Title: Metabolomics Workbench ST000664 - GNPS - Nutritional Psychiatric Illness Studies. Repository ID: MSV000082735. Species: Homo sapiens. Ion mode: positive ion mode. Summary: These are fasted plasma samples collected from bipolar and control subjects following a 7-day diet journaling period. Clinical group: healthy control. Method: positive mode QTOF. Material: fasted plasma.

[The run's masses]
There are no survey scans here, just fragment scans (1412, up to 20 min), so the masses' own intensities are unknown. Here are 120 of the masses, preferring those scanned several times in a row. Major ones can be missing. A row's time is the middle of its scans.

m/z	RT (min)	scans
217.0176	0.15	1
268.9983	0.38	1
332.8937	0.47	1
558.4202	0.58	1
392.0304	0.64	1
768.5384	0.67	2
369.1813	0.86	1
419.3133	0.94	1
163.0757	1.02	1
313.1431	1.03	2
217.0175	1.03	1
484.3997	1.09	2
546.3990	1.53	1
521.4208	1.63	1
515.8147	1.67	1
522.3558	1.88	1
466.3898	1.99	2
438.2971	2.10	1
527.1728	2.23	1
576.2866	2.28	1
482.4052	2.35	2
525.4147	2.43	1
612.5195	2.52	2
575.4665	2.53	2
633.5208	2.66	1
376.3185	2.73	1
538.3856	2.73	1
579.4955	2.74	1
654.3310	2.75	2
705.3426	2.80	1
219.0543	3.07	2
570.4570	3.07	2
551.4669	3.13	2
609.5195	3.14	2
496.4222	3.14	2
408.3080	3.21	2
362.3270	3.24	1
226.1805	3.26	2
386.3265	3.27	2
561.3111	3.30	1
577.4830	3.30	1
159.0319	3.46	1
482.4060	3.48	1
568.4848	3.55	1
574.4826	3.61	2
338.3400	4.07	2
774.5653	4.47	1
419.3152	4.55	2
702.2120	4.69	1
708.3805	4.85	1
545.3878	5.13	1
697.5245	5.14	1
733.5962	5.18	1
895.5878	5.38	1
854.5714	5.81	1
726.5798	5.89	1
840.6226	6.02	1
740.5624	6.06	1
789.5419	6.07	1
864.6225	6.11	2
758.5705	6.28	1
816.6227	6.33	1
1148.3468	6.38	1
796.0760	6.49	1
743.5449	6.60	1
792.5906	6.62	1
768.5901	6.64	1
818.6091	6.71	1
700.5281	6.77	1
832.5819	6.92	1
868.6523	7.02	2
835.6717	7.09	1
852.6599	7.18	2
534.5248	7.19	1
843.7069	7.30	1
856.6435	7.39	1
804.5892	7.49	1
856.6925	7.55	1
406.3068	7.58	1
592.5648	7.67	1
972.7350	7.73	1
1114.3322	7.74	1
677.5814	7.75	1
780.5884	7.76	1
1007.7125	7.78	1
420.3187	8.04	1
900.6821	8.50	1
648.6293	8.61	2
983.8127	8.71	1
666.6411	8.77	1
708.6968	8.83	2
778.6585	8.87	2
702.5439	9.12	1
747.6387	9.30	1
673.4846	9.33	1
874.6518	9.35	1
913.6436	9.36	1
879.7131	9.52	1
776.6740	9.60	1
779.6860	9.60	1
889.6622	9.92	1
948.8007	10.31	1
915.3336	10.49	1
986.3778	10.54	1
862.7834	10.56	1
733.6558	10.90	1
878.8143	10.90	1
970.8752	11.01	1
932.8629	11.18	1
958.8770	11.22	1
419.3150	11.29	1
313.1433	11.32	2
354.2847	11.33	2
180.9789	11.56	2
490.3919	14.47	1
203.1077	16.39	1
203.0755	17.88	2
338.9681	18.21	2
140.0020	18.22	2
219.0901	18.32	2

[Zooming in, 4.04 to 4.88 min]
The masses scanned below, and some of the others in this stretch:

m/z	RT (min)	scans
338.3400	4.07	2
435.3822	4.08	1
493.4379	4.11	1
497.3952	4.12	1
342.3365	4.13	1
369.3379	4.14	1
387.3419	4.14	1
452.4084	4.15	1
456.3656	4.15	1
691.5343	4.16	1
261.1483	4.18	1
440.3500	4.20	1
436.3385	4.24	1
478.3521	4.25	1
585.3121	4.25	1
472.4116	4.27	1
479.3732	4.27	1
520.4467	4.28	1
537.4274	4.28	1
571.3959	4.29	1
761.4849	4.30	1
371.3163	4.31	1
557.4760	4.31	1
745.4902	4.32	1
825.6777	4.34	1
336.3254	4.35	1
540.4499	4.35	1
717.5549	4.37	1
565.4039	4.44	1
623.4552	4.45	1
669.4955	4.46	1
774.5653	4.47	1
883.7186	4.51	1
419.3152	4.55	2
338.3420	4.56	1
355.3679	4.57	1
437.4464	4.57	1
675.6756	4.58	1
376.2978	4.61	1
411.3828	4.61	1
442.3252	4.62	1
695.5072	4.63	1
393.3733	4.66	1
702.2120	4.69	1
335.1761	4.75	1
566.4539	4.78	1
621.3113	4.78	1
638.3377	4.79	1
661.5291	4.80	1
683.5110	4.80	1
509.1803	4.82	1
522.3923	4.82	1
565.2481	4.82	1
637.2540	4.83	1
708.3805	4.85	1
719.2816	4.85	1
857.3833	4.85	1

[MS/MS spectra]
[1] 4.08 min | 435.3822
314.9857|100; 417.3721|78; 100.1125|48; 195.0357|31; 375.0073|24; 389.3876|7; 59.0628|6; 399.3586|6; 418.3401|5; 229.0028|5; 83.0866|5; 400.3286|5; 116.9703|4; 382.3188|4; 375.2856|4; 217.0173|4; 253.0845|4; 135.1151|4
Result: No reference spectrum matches. Formula: undetermined. Neutral losses: H2O to 417.3721. Small ions: 100.1125 C6H14N+.

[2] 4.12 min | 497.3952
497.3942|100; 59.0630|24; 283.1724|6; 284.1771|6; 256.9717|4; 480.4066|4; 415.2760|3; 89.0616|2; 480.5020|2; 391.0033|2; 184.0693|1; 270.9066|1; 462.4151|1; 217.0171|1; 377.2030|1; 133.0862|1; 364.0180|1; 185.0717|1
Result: Tentative composition C28H53N2O5+. This ion alone may not settle the call.

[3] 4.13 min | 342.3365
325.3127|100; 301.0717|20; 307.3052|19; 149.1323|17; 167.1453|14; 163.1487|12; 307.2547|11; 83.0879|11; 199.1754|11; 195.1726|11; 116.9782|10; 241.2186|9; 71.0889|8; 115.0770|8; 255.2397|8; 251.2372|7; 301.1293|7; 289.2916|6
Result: Tentative composition C21H44NO2+. Estimated probability 0.88.
Peaks: m/z 149.1323 C11H17+ | m/z 163.1487 C12H19+ | m/z 241.2186 C15H29O2+ | m/z 289.2916 C21H37+ (loss of 2 H2O + NH3) | m/z 325.3127 C21H41O2+ (loss of NH3)
Chance of each structure for C21H40O2 [M+NH4]+: 3,3-dioctylpentane-2,4-dione, CCCCCCCCC(CCCCCCCC)(C(C)=O)C(C)=O, p=4% | something else, p=96%

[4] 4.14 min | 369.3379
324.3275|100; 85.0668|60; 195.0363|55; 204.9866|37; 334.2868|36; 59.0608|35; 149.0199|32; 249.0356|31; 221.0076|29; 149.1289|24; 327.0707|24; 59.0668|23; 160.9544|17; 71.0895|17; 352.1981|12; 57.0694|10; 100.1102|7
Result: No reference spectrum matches. Formula: undetermined. Small ions: 59.0608 C2H7N2+, 57.0694 C4H9+.

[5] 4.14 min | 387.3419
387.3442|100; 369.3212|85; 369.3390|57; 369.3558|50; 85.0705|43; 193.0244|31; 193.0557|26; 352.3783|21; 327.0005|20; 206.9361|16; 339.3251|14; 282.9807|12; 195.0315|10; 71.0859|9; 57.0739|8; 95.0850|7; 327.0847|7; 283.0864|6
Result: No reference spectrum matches. Formula: undetermined. Small ions: 71.0859 C5H11+.

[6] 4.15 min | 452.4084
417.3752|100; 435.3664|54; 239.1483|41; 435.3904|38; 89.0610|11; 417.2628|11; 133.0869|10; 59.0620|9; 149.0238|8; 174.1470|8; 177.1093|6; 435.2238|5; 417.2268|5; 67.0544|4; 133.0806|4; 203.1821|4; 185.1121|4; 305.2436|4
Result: Tentative composition C28H54NO3+.

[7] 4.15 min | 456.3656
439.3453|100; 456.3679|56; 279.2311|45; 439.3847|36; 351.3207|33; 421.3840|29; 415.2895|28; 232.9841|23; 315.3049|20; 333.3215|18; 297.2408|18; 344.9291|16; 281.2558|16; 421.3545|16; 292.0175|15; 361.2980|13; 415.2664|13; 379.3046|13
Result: Composition C26H50NO5+; not identified further. This scan alone may not settle the call.

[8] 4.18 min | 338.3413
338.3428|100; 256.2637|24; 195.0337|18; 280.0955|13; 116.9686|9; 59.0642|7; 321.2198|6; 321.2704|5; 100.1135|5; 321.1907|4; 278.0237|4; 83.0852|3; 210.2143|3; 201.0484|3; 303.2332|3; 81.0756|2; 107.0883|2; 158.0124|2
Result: [M+H]+ of C22H43NO; a weak lead is N-cyclohexylhexadecanamide, CCCCCCCCCCCCCCCC(=O)NC1CCCCC1 or something close to it.

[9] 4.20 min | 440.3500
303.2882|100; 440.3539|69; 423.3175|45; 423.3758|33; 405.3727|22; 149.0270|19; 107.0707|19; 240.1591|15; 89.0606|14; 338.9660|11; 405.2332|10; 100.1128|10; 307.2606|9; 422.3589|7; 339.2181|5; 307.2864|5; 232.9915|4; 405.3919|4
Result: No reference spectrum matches. Formula: undetermined. Small ions: 107.0707 C4H11O3+, 100.1128 C6H14N+, 89.0606 C4H9O2+.

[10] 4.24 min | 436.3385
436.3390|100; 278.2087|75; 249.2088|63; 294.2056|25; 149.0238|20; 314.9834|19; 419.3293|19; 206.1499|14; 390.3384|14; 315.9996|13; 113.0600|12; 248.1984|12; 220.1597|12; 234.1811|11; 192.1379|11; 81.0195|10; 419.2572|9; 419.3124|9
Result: Tentative composition C26H46NO4+. This scan alone may not settle the call. Estimated probability 0.74.
Peaks: m/z 113.0600 C6H9O2+ | m/z 149.0238 C8H5O3+ | m/z 192.1379 C12H18NO+ | m/z 294.2056 C17H28NO3+ | m/z 390.3384 C25H44NO2+ (loss of CH2O2) | m/z 436.3390 precursor

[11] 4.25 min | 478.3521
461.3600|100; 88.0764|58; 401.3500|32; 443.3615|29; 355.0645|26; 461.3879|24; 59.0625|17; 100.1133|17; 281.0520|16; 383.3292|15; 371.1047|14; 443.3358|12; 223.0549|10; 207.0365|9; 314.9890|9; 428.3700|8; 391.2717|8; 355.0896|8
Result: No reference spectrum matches. Formula: undetermined. Small ions: 100.1133 C6H14N+, 88.0764 C4H10NO+.

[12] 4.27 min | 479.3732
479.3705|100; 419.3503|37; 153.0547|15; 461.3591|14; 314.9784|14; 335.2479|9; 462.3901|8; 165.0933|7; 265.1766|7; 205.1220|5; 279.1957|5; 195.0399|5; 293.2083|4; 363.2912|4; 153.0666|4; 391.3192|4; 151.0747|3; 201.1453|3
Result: Tentative composition C29H51O5+. This scan alone may not settle the call.

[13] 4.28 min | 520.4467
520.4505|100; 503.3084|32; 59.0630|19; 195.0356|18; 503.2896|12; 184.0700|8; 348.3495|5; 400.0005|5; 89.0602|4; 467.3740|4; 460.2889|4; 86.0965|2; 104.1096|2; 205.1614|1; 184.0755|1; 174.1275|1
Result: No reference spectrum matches. Formula: undetermined. Small ions: 89.0602 C4H9O2+, 86.0965 C5H12N+.

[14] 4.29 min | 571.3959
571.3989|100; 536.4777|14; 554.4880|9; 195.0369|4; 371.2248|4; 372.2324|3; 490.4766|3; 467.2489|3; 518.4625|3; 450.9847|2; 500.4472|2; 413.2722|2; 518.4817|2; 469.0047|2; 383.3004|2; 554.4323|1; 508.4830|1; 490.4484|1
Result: Tentative composition C33H56NaO6+. This ion alone may not settle the call.

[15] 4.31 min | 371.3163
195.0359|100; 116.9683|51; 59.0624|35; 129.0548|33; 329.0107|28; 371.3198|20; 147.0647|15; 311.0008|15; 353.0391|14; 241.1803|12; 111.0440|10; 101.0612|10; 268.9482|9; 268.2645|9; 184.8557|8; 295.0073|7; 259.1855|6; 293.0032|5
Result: Composition C22H43O4+; not identified further. This scan alone may not settle the call.

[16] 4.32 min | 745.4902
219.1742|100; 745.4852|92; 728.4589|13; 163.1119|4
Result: Tentatively CC(C)(C)c1cc(Cn2c(=O)n(Cc3cc(C(C)(C)C)c(O)c(C(C)(C)C)c3)c(=O)n(Cc3cc(C(C)(C)C)c(O)c(C(C)(C)C)c3)c2=O)ccc1O (C44H61N3O6, [M+NH4]+). Estimated probability 0.67. Likely class: Benzene and substituted derivatives.
Peaks: m/z 163.1119 C11H15O+ | m/z 219.1742 C15H23O+ | m/z 728.4589 C44H62N3O6+ (loss of NH3) | m/z 745.4852 precursor
Chance of each structure for C44H61N3O6 [M+NH4]+: CC(C)(C)c1cc(Cn2c(=O)n(Cc3cc(C(C)(C)C)c(O)c(C(C)(C)C)c3)c(=O)n(Cc3cc(C(C)(C)C)c(O)c(C(C)(C)C)c3)c2=O)ccc1O, p=67% | something else, p=33%

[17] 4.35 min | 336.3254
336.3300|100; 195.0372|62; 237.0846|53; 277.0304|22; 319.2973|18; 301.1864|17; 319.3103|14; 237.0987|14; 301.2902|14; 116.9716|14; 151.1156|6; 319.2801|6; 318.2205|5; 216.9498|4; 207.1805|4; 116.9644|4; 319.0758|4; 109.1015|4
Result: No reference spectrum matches. Formula: undetermined. Neutral losses: H2O + NH3 to 301.2902. Small ions: 109.1015 C8H13+.

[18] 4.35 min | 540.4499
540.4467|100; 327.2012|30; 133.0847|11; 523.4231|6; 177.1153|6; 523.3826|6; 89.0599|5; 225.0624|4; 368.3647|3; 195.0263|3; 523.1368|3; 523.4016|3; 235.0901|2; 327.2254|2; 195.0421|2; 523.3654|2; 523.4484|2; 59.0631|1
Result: Tentative composition C28H62NO8+. This scan alone may not settle the call. Estimated probability 0.68.
Peaks: m/z 327.2012 C14H31O8+ | m/z 523.4231 C28H59O8+ (loss of NH3) | m/z 540.4467 precursor
Chance of each structure for C28H58O8 [M+NH4]+: CCCCCCCCCCCCCCOCCOCCOCCOCCOCCOCCOCCO, p=30% | something else, p=70%

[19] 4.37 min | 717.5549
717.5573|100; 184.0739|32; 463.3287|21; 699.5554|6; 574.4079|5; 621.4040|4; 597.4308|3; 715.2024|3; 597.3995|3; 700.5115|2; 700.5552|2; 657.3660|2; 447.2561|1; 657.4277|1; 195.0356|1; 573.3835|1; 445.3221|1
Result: Ion C39H78N2O7P+, likely [M+H]+ of C39H77N2O7P; structure open. This scan alone may not settle the call. Estimated probability 0.85.
Peaks: m/z 184.0739 C5H15NO4P+ | m/z 463.3287 C23H48N2O5P+ | m/z 717.5573 precursor

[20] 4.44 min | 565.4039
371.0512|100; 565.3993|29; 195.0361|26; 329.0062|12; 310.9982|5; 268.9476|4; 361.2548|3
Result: Composition C40H53O2+; not identified further. This scan alone may not settle the call. Much of the strong signal is not assigned to this ion.

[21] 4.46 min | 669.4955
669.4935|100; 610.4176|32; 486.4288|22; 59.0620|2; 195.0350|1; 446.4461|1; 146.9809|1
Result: Tentatively the lipid SM 30:1;O2 (C35H71N2O6P, [M+Na]+). Estimated probability 0.53.
Peaks: m/z 610.4176 C32H62NNaO6P+ (loss of C3H9N) | m/z 669.4935 precursor

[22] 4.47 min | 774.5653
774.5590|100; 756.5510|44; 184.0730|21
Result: Tentatively the lipid PS O-36:2 (C42H80NO9P, [M+H]+). Estimated probability 0.53.
Peaks: m/z 184.0730 C5H15NO4P+ | m/z 756.5510 C42H79NO8P+ (loss of H2O) | m/z 774.5590 precursor

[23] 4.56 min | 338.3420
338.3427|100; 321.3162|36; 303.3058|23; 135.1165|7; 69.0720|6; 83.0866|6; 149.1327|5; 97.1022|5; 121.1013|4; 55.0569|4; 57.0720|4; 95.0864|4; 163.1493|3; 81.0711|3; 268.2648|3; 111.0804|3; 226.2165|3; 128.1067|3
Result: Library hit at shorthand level: FA 22:1 amide | C22H43NO | [M+H]+. Compound class: fatty acid amide.
Peaks: m/z 81.0711 C6H9+ | m/z 83.0866 C6H11+ | m/z 95.0864 C7H11+ | m/z 97.1022 C7H13+ | m/z 111.0804 C7H11O+ | m/z 121.1013 C9H13+ | m/z 128.1067 C7H14NO+ | m/z 135.1165 C10H15+ | m/z 149.1327 C11H17+ | m/z 163.1493 C12H19+ | m/z 226.2165 C14H28NO+ | m/z 303.3058 C22H39+ (loss of H2O + NH3) | m/z 321.3162 C22H41O+ (loss of NH3) | m/z 338.3427 precursor

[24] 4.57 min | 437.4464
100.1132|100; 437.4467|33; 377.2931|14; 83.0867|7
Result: Ion C28H57N2O+, likely [M+H]+ of C28H56N2O; structure open. Estimated probability 0.95.
Peaks: m/z 83.0867 C6H11+ | m/z 100.1132 C6H14N+ | m/z 437.4467 precursor

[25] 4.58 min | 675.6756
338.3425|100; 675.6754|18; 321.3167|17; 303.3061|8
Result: Appears at about the same time as scan 23, and the two masses fit one molecule, C22H43NO, as [M+H]+ there and [2M+H]+ here. The ion is then C44H87N2O2+.
Peaks: m/z 303.3061 C22H39+ | m/z 321.3167 C22H41O+ | m/z 338.3425 C22H44NO+ | m/z 675.6754 precursor

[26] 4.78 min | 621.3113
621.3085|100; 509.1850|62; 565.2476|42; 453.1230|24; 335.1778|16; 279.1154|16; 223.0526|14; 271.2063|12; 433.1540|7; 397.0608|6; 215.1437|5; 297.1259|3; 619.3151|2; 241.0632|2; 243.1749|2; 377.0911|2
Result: Ion C33H51O7P2+, likely [M+H]+ of C33H50O7P2; structure open. Estimated probability 0.95. Likely class: Benzene and substituted derivatives.
Peaks: m/z 215.1437 C15H19O+ | m/z 223.0526 C11H12O3P+ | m/z 271.2063 C19H27O+ | m/z 397.0608 C17H19O7P2+ | m/z 433.1540 C19H31O7P2+ | m/z 453.1230 C21H27O7P2+ | m/z 509.1850 C25H35O7P2+ | m/z 565.2476 C29H43O7P2+ (loss of C4H8) | m/z 621.3085 precursor

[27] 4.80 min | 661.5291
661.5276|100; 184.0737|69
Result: Ion C36H74N2O6P+, likely [M+H]+ of C36H73N2O6P; structure open. Estimated probability 0.99. Likely class: Sphingolipids.
Peaks: m/z 184.0737 C5H15NO4P+ | m/z 661.5276 precursor

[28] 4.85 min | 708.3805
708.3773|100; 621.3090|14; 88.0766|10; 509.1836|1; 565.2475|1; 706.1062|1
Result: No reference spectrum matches. Formula candidates: C33H58NO15+ 0.19. Small ions: 88.0766 C4H10NO+.

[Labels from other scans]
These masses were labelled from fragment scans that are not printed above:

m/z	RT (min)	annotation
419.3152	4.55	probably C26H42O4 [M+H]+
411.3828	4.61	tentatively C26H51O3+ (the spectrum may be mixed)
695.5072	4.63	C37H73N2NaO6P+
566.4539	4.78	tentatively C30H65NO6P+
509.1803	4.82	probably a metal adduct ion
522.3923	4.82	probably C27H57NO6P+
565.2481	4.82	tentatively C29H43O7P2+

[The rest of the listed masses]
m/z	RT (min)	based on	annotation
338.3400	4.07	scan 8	tentatively N-cyclohexylhexadecanamide or an isomer, C22H43NO [M+H]+, usually a lab contaminant
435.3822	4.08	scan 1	unknown
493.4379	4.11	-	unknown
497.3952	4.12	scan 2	tentatively C28H53N2O5+
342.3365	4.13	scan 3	tentatively C21H44NO2+
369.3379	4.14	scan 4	unknown
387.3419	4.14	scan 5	unknown
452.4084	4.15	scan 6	tentatively C28H54NO3+
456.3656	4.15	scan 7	probably C26H50NO5+
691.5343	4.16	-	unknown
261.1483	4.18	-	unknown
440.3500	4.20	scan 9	unknown
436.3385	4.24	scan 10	tentatively C26H46NO4+
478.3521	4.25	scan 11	unknown
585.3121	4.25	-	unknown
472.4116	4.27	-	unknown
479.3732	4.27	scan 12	tentatively C29H51O5+
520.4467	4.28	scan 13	unknown
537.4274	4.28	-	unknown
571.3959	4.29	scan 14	tentatively C33H56NaO6+
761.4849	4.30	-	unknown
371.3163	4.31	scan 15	probably C22H43O4+
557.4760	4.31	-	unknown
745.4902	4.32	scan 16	tentatively CC(C)(C)c1cc(Cn2c(=O)n(Cc3cc(C(C)(C)C)c(O)c(C(C)(C)C)c3)c(=O)n(Cc3cc(C(C)(C)C)c(O)c(C(C)(C)C)c3)c2=O)ccc1O, C44H61N3O6 [M+NH4]+, usually a lab contaminant
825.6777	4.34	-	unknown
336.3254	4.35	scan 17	unknown
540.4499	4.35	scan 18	tentatively C28H62NO8+
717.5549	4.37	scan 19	probably C39H77N2O7P [M+H]+
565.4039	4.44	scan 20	probably C40H53O2+ (the spectrum may be mixed)
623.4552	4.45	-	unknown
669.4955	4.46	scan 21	tentatively SM 30:1;O2, C35H71N2O6P [M+Na]+
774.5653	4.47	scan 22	tentatively PS O-36:2, C42H80NO9P [M+H]+
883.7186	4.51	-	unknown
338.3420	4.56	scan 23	putatively FA 22:1 amide, C22H43NO [M+H]+, usually a lab contaminant
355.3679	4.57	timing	probably [M+NH4]+ of the molecule that gives 338.3420 (putatively FA 22:1 amide), usually a lab contaminant
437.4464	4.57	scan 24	probably C28H56N2O [M+H]+
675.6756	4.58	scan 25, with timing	probably [2M+H]+ of the molecule that gives 338.3420 (putatively FA 22:1 amide), usually a lab contaminant
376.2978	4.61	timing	probably [M+K]+ of the molecule that gives 338.3420 (putatively FA 22:1 amide), usually a lab contaminant
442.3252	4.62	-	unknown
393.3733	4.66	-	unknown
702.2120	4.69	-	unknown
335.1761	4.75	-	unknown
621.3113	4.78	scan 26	probably C33H50O7P2 [M+H]+
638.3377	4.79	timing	probably [M+NH4]+ of the molecule that gives 621.3113 (C33H50O7P2)
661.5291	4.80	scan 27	probably C36H73N2O6P [M+H]+
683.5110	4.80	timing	probably [M+Na]+ of the molecule that gives 661.5291 (C36H73N2O6P)
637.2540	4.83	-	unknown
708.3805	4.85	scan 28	unknown
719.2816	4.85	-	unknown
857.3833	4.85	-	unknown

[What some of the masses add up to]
- At 4.56 min, 4 masses probably come from one molecule, putatively FA 22:1 amide (C22H43NO), usually a lab contaminant: 338.3420 [M+H]+, 355.3679 [M+NH4]+, 376.2978 [M+K]+ and 675.6756 [2M+H]+.
- At 4.78 min, 2 masses probably come from one molecule, C33H50O7P2: 621.3113 [M+H]+ and 638.3377 [M+NH4]+.
- At 4.80 min, 2 masses probably come from one molecule, C36H73N2O6P: 661.5291 [M+H]+ and 683.5110 [M+Na]+.